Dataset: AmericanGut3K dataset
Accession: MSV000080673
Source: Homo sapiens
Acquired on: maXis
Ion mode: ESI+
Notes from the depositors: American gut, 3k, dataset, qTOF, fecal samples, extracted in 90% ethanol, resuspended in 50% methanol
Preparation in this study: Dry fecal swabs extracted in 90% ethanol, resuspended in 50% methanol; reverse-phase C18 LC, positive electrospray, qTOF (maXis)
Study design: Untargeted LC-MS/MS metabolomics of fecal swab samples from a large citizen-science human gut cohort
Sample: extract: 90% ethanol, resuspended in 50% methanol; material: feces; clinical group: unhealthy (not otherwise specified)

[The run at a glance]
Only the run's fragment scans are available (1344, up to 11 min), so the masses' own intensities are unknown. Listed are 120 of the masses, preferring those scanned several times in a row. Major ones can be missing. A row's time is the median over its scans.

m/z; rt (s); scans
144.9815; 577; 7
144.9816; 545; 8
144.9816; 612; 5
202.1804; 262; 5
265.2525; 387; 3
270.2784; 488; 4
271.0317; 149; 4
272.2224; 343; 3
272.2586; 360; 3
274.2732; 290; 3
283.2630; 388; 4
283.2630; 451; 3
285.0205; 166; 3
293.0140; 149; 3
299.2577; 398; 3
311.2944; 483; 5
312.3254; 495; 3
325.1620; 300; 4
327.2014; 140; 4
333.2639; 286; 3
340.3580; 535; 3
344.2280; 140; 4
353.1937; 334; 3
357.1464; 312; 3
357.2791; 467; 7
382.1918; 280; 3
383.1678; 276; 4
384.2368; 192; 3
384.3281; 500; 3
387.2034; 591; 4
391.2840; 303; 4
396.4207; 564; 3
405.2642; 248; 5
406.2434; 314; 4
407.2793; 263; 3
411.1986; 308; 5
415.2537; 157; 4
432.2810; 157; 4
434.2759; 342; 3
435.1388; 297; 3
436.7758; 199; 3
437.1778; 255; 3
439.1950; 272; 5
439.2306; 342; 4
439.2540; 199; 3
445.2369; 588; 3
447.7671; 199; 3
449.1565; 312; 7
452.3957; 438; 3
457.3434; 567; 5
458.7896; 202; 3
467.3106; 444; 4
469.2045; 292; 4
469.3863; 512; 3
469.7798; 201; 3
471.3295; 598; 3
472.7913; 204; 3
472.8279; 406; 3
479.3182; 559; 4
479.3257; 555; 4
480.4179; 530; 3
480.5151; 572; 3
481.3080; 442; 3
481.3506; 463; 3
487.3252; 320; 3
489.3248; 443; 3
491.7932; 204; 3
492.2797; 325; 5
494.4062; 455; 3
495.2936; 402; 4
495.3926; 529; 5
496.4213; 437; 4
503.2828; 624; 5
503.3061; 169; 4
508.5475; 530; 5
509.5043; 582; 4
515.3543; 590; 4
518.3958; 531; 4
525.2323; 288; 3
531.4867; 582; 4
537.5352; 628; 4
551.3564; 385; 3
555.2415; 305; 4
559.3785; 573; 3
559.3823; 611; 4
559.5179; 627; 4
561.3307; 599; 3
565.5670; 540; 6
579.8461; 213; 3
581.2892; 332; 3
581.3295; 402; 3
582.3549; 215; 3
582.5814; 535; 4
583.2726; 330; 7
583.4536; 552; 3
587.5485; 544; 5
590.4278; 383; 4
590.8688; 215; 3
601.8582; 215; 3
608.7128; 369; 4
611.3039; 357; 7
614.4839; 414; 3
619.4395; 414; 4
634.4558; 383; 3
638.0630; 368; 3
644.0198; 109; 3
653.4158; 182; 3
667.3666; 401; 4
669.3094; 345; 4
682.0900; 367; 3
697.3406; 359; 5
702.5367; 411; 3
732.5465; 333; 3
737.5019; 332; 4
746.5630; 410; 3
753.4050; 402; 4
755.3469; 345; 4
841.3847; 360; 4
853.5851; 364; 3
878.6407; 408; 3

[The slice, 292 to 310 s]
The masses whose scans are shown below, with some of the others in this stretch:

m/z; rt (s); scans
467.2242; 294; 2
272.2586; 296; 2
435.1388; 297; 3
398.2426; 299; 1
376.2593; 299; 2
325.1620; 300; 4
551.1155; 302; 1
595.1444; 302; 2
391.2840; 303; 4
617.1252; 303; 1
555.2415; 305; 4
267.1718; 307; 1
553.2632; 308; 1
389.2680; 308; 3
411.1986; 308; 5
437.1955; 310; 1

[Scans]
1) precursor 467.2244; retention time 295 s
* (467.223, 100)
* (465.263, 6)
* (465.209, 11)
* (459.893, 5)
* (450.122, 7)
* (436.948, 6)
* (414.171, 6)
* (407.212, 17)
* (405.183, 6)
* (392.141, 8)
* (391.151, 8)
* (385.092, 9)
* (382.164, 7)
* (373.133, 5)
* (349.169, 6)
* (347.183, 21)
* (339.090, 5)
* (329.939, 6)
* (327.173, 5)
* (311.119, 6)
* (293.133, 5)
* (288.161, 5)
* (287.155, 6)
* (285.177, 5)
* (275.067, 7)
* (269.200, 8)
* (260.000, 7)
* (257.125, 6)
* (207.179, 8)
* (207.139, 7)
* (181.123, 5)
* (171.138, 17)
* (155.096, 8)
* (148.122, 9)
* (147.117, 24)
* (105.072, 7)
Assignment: Ion formula probably C22H36NaO9+. This scan alone may not settle the call.

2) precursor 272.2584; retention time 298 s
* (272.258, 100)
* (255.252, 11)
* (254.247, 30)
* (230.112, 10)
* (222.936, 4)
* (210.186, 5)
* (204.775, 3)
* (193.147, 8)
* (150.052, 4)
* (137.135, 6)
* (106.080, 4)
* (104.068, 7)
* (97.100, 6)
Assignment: C16H34NO2+; most likely C16H33NO2 as [M+H]+. No structure assigned.

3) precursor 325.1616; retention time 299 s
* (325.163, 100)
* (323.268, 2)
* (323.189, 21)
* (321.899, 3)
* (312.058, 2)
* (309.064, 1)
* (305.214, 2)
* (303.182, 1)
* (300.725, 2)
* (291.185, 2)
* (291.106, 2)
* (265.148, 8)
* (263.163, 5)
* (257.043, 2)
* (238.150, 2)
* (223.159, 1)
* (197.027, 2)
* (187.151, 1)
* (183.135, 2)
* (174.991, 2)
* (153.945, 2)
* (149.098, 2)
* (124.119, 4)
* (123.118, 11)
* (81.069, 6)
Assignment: Ion formula probably C15H26NaO6+. This scan alone may not settle the call.

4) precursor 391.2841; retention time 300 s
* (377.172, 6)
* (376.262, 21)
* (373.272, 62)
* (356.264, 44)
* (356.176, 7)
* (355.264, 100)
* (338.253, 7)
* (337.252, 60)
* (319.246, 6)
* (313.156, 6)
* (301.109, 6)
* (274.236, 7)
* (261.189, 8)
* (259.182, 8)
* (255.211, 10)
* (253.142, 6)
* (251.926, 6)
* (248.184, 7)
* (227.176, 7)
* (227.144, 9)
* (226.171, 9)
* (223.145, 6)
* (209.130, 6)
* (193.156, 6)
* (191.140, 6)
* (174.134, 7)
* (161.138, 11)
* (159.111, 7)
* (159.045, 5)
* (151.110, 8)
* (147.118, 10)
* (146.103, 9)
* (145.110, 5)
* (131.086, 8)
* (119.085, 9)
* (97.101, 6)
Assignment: C24H39O4+; most likely C24H38O4 as [M+H]+. No structure assigned.
Ranked candidates for C24H38O4 [M+H]+:
  3a,7k-chenodeoxy-cholic-acid, CC(CCC(=O)O)C1CCC2C3C(=O)CC4CC(O)CCC4(C)C3CCC12C 7%
  3beta-Hydroxy-11-oxo-5beta-cholan-24-oic Acid, CC(CCC(=O)O)C1CCC2C3CCC4CC(O)CCC4(C)C3C(=O)CC12C 3%
  something else 90%
Peak formulas, by exact mass:
  97.101: C7H13+
  119.085: C9H11+
  131.086: C10H11+
  253.142: C14H21O4+
  255.211: C19H27+
  337.252: C24H33O+
  355.264: C24H35O2+
  373.272: C24H37O3+
  376.262: C23H36O4+•

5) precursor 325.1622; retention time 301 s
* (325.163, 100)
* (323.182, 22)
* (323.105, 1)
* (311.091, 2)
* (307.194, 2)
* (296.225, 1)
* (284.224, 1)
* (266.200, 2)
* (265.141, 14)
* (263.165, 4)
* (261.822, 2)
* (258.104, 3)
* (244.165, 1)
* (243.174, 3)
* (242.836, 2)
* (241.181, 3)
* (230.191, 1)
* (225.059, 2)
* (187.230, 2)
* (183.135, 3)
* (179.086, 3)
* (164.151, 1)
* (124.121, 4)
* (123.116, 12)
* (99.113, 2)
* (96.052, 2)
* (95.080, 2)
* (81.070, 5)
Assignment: Ion formula probably C15H26NaO6+. This scan alone may not settle the call.

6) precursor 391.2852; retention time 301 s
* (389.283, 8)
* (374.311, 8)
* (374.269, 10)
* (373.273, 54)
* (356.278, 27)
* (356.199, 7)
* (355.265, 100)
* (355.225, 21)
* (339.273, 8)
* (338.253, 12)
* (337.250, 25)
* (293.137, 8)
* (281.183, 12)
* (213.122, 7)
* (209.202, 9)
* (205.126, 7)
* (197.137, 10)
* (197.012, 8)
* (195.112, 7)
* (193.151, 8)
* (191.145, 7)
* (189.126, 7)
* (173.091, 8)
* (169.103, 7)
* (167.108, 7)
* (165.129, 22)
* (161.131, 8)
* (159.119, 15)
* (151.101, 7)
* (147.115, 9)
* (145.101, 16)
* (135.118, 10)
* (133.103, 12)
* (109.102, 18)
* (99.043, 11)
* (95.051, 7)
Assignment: The ion is C24H39O4+. This scan alone may not settle the call.

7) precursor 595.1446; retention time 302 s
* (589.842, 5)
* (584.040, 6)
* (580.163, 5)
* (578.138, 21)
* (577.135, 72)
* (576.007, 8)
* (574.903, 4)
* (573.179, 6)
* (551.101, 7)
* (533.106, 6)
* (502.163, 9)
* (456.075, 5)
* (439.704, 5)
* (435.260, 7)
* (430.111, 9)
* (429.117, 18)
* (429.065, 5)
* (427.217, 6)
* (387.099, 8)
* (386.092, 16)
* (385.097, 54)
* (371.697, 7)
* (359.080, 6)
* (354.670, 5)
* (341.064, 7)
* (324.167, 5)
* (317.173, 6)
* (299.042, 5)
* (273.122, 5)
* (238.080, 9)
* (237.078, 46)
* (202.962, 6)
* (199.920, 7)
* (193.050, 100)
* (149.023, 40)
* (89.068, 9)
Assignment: Tentatively O=C(O)c1ccc(C(=O)OCCOC(=O)c2ccc(C(=O)OCCOC(=O)c3ccc(C(=O)OCCO)cc3)cc2)cc1 (C30H26O13, [M+H]+).
Ranked candidates for C30H26O13 [M+H]+:
  O=C(O)c1ccc(C(=O)OCCOC(=O)c2ccc(C(=O)OCCOC(=O)c3ccc(C(=O)OCCO)cc3)cc2)cc1 57%
  something else 43%
Peak formulas, by exact mass:
  149.023: C8H5O3+
  193.050: C10H9O4+
  341.064: C18H13O7+
  386.092: C27H14O3+•
  429.065: C17H17O13+
  429.117: C22H21O9+
  533.106: C28H21O11+
  577.135: C30H25O12+

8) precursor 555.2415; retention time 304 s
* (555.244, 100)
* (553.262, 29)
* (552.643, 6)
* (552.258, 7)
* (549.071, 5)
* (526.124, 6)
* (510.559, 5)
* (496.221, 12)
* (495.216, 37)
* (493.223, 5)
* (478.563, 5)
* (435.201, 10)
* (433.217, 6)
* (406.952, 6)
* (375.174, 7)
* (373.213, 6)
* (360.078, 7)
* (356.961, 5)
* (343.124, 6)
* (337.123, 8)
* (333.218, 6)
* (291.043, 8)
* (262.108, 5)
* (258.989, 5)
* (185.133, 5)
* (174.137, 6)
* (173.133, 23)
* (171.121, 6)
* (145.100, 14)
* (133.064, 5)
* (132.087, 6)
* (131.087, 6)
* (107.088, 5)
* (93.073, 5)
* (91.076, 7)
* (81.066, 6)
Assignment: Ion formula probably C25H40NaO12+.

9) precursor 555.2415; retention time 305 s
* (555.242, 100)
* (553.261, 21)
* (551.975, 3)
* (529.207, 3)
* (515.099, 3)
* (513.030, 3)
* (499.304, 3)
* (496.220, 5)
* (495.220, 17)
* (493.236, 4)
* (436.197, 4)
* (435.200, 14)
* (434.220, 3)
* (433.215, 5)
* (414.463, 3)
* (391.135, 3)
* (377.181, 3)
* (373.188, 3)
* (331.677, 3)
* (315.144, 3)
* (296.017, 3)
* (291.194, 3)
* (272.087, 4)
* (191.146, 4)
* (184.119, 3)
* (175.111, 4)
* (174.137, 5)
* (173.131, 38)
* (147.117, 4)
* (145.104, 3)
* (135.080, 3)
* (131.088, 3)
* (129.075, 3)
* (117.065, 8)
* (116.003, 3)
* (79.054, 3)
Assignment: Ion formula probably C25H40NaO12+. Another ion of the same compound would help confirm this.
Peak formulas, by exact mass:
  79.054: C6H7+
  135.080: C9H11O+
  147.117: C11H15+
  173.131: C13H17+
  175.111: C12H15O+
  291.194: C18H27O3+
  315.144: C15H23O7+
  377.181: C17H29O9+
  391.135: C18H24NaO8+
  495.220: C23H36NaO10+
  555.242: C25H40NaO12+ precursor

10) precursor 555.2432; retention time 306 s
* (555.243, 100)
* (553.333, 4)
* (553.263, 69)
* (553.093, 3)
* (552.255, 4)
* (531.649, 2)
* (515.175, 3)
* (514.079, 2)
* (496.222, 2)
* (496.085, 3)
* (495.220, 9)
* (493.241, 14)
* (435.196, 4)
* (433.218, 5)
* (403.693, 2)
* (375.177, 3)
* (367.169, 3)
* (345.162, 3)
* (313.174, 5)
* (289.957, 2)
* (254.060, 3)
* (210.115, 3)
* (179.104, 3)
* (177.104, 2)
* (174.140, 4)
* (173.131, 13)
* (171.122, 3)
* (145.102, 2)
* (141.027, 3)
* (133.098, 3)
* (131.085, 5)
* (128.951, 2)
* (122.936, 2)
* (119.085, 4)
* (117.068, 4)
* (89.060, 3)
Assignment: Ion formula probably C25H40NaO12+. Another ion of the same compound would help confirm this.

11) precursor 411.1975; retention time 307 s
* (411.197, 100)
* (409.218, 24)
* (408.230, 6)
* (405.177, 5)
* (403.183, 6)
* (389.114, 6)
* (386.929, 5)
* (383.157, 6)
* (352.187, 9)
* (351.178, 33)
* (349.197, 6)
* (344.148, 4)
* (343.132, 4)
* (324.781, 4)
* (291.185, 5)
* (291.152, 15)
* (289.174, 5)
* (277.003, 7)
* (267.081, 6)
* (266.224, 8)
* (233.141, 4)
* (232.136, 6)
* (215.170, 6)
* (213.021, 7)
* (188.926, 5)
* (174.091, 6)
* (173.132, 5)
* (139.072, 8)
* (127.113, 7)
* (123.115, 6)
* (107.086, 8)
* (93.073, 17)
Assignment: Ion formula probably C19H32NaO8+. This scan alone may not settle the call.

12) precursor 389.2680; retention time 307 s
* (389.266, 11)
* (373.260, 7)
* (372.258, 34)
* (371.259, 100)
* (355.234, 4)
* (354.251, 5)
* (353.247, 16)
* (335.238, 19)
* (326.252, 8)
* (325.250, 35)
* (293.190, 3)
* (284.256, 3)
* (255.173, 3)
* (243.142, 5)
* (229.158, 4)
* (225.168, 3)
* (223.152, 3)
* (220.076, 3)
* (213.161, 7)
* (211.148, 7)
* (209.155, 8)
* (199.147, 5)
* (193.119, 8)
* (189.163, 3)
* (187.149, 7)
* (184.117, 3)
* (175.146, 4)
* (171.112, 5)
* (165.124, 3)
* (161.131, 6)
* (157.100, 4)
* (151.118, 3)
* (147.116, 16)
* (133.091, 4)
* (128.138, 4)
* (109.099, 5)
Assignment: [M+H]+ of C24H36O4; a weak lead is 3,12-Diketocholanic acid, CC(CCC(=O)O)C1CCC2C3CCC4CC(=O)CCC4(C)C3CC(=O)C12C or something close to it.
Ranked candidates for C24H36O4 [M+H]+:
  3,12-Diketocholanic acid, CC(CCC(=O)O)C1CCC2C3CCC4CC(=O)CCC4(C)C3CC(=O)C12C 32%
  7,12-Dioxo-5beta-cholan-24-oic acid, CC(CCC(=O)O)C1CCC2C3C(=O)CC4CCCCC4(C)C3CC(=O)C12C 5%
  something else 63%
Peak formulas, by exact mass:
  147.116: C11H15+
  157.100: C12H13+
  161.131: C12H17+
  187.149: C14H19+
  199.147: C15H19+
  211.148: C16H19+
  325.250: C23H33O+
  335.238: C24H31O+
  353.247: C24H33O2+
  371.259: C24H35O3+
  389.266: C24H37O4+ precursor

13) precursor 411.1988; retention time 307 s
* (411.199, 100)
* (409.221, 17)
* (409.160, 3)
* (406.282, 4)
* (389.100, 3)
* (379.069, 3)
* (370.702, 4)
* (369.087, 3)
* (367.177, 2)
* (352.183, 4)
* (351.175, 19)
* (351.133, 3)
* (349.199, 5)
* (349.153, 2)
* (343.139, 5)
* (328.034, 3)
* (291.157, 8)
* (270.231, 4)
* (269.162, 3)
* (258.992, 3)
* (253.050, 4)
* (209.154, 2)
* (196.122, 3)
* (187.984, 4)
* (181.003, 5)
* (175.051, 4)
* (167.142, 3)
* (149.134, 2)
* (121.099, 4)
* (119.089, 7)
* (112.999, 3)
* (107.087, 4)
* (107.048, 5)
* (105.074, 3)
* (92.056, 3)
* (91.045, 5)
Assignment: Ion formula probably C19H32NaO8+.

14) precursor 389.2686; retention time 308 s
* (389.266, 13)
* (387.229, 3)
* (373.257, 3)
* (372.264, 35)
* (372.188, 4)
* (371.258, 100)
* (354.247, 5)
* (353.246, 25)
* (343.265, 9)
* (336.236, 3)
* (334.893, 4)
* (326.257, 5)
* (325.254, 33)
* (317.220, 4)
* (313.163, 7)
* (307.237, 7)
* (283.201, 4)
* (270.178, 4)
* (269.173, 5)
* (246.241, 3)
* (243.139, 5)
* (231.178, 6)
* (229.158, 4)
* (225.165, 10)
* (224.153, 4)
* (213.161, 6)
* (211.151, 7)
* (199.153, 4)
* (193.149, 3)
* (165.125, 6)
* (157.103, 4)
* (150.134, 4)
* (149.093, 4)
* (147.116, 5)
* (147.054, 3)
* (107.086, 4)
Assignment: [M+H]+ of C24H36O4; a weak lead is 3,12-Diketocholanic acid, CC(CCC(=O)O)C1CCC2C3CCC4CC(=O)CCC4(C)C3CC(=O)C12C or something close to it.
Ranked candidates for C24H36O4 [M+H]+:
  3,12-Diketocholanic acid, CC(CCC(=O)O)C1CCC2C3CCC4CC(=O)CCC4(C)C3CC(=O)C12C 32%
  7,12-Dioxo-5beta-cholan-24-oic acid, CC(CCC(=O)O)C1CCC2C3C(=O)CC4CCCCC4(C)C3CC(=O)C12C 5%
  something else 63%
Peak formulas, by exact mass:
  107.086: C8H11+
  147.116: C11H15+
  225.165: C17H21+
  229.158: C16H21O+
  269.173: C15H25O4+
  325.254: C23H33O+
  353.246: C24H33O2+
  371.258: C24H35O3+
  389.266: C24H37O4+ precursor

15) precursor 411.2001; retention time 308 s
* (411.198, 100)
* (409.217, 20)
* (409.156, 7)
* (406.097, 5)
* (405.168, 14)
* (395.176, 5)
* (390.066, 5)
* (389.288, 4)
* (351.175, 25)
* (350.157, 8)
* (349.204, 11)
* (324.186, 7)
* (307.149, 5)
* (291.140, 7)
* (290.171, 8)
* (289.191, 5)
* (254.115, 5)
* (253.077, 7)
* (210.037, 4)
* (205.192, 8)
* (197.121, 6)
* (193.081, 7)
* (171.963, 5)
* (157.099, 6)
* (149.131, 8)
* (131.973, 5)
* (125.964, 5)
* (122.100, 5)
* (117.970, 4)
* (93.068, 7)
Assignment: Ion formula probably C19H32NaO8+. This scan alone may not settle the call.

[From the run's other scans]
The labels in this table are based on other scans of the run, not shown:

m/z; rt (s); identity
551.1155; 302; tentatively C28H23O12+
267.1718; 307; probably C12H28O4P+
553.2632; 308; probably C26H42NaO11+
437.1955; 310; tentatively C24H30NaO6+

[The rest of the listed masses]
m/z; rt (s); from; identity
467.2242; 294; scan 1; tentatively C22H36NaO9+
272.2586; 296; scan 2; probably C16H33NO2 [M+H]+
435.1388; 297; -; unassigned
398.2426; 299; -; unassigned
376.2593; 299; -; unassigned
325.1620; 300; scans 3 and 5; tentatively C15H26NaO6+
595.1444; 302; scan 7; tentatively O=C(O)c1ccc(C(=O)OCCOC(=O)c2ccc(C(=O)OCCOC(=O)c3ccc(C(=O)OCCO)cc3)cc2)cc1, C30H26O13 [M+H]+, usually a lab contaminant
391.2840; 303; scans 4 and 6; probably C24H38O4 [M+H]+
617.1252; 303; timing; probably [M+Na]+ of the molecule that gives 595.1444 (C30H26O13), usually a lab contaminant
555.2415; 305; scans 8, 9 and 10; tentatively C25H40NaO12+
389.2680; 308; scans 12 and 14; tentatively 3,12-Diketocholanic acid or an isomer, C24H36O4 [M+H]+
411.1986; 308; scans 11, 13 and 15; tentatively C19H32NaO8+

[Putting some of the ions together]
- At 302 s, 2 masses probably come from one molecule, tentatively O=C(O)c1ccc(C(=O)OCCOC(=O)c2ccc(C(=O)OCCOC(=O)c3ccc(C(=O)OCCO)cc3)cc2)cc1 (C30H26O13), usually a lab contaminant: 595.1444 [M+H]+ and 617.1252 [M+Na]+.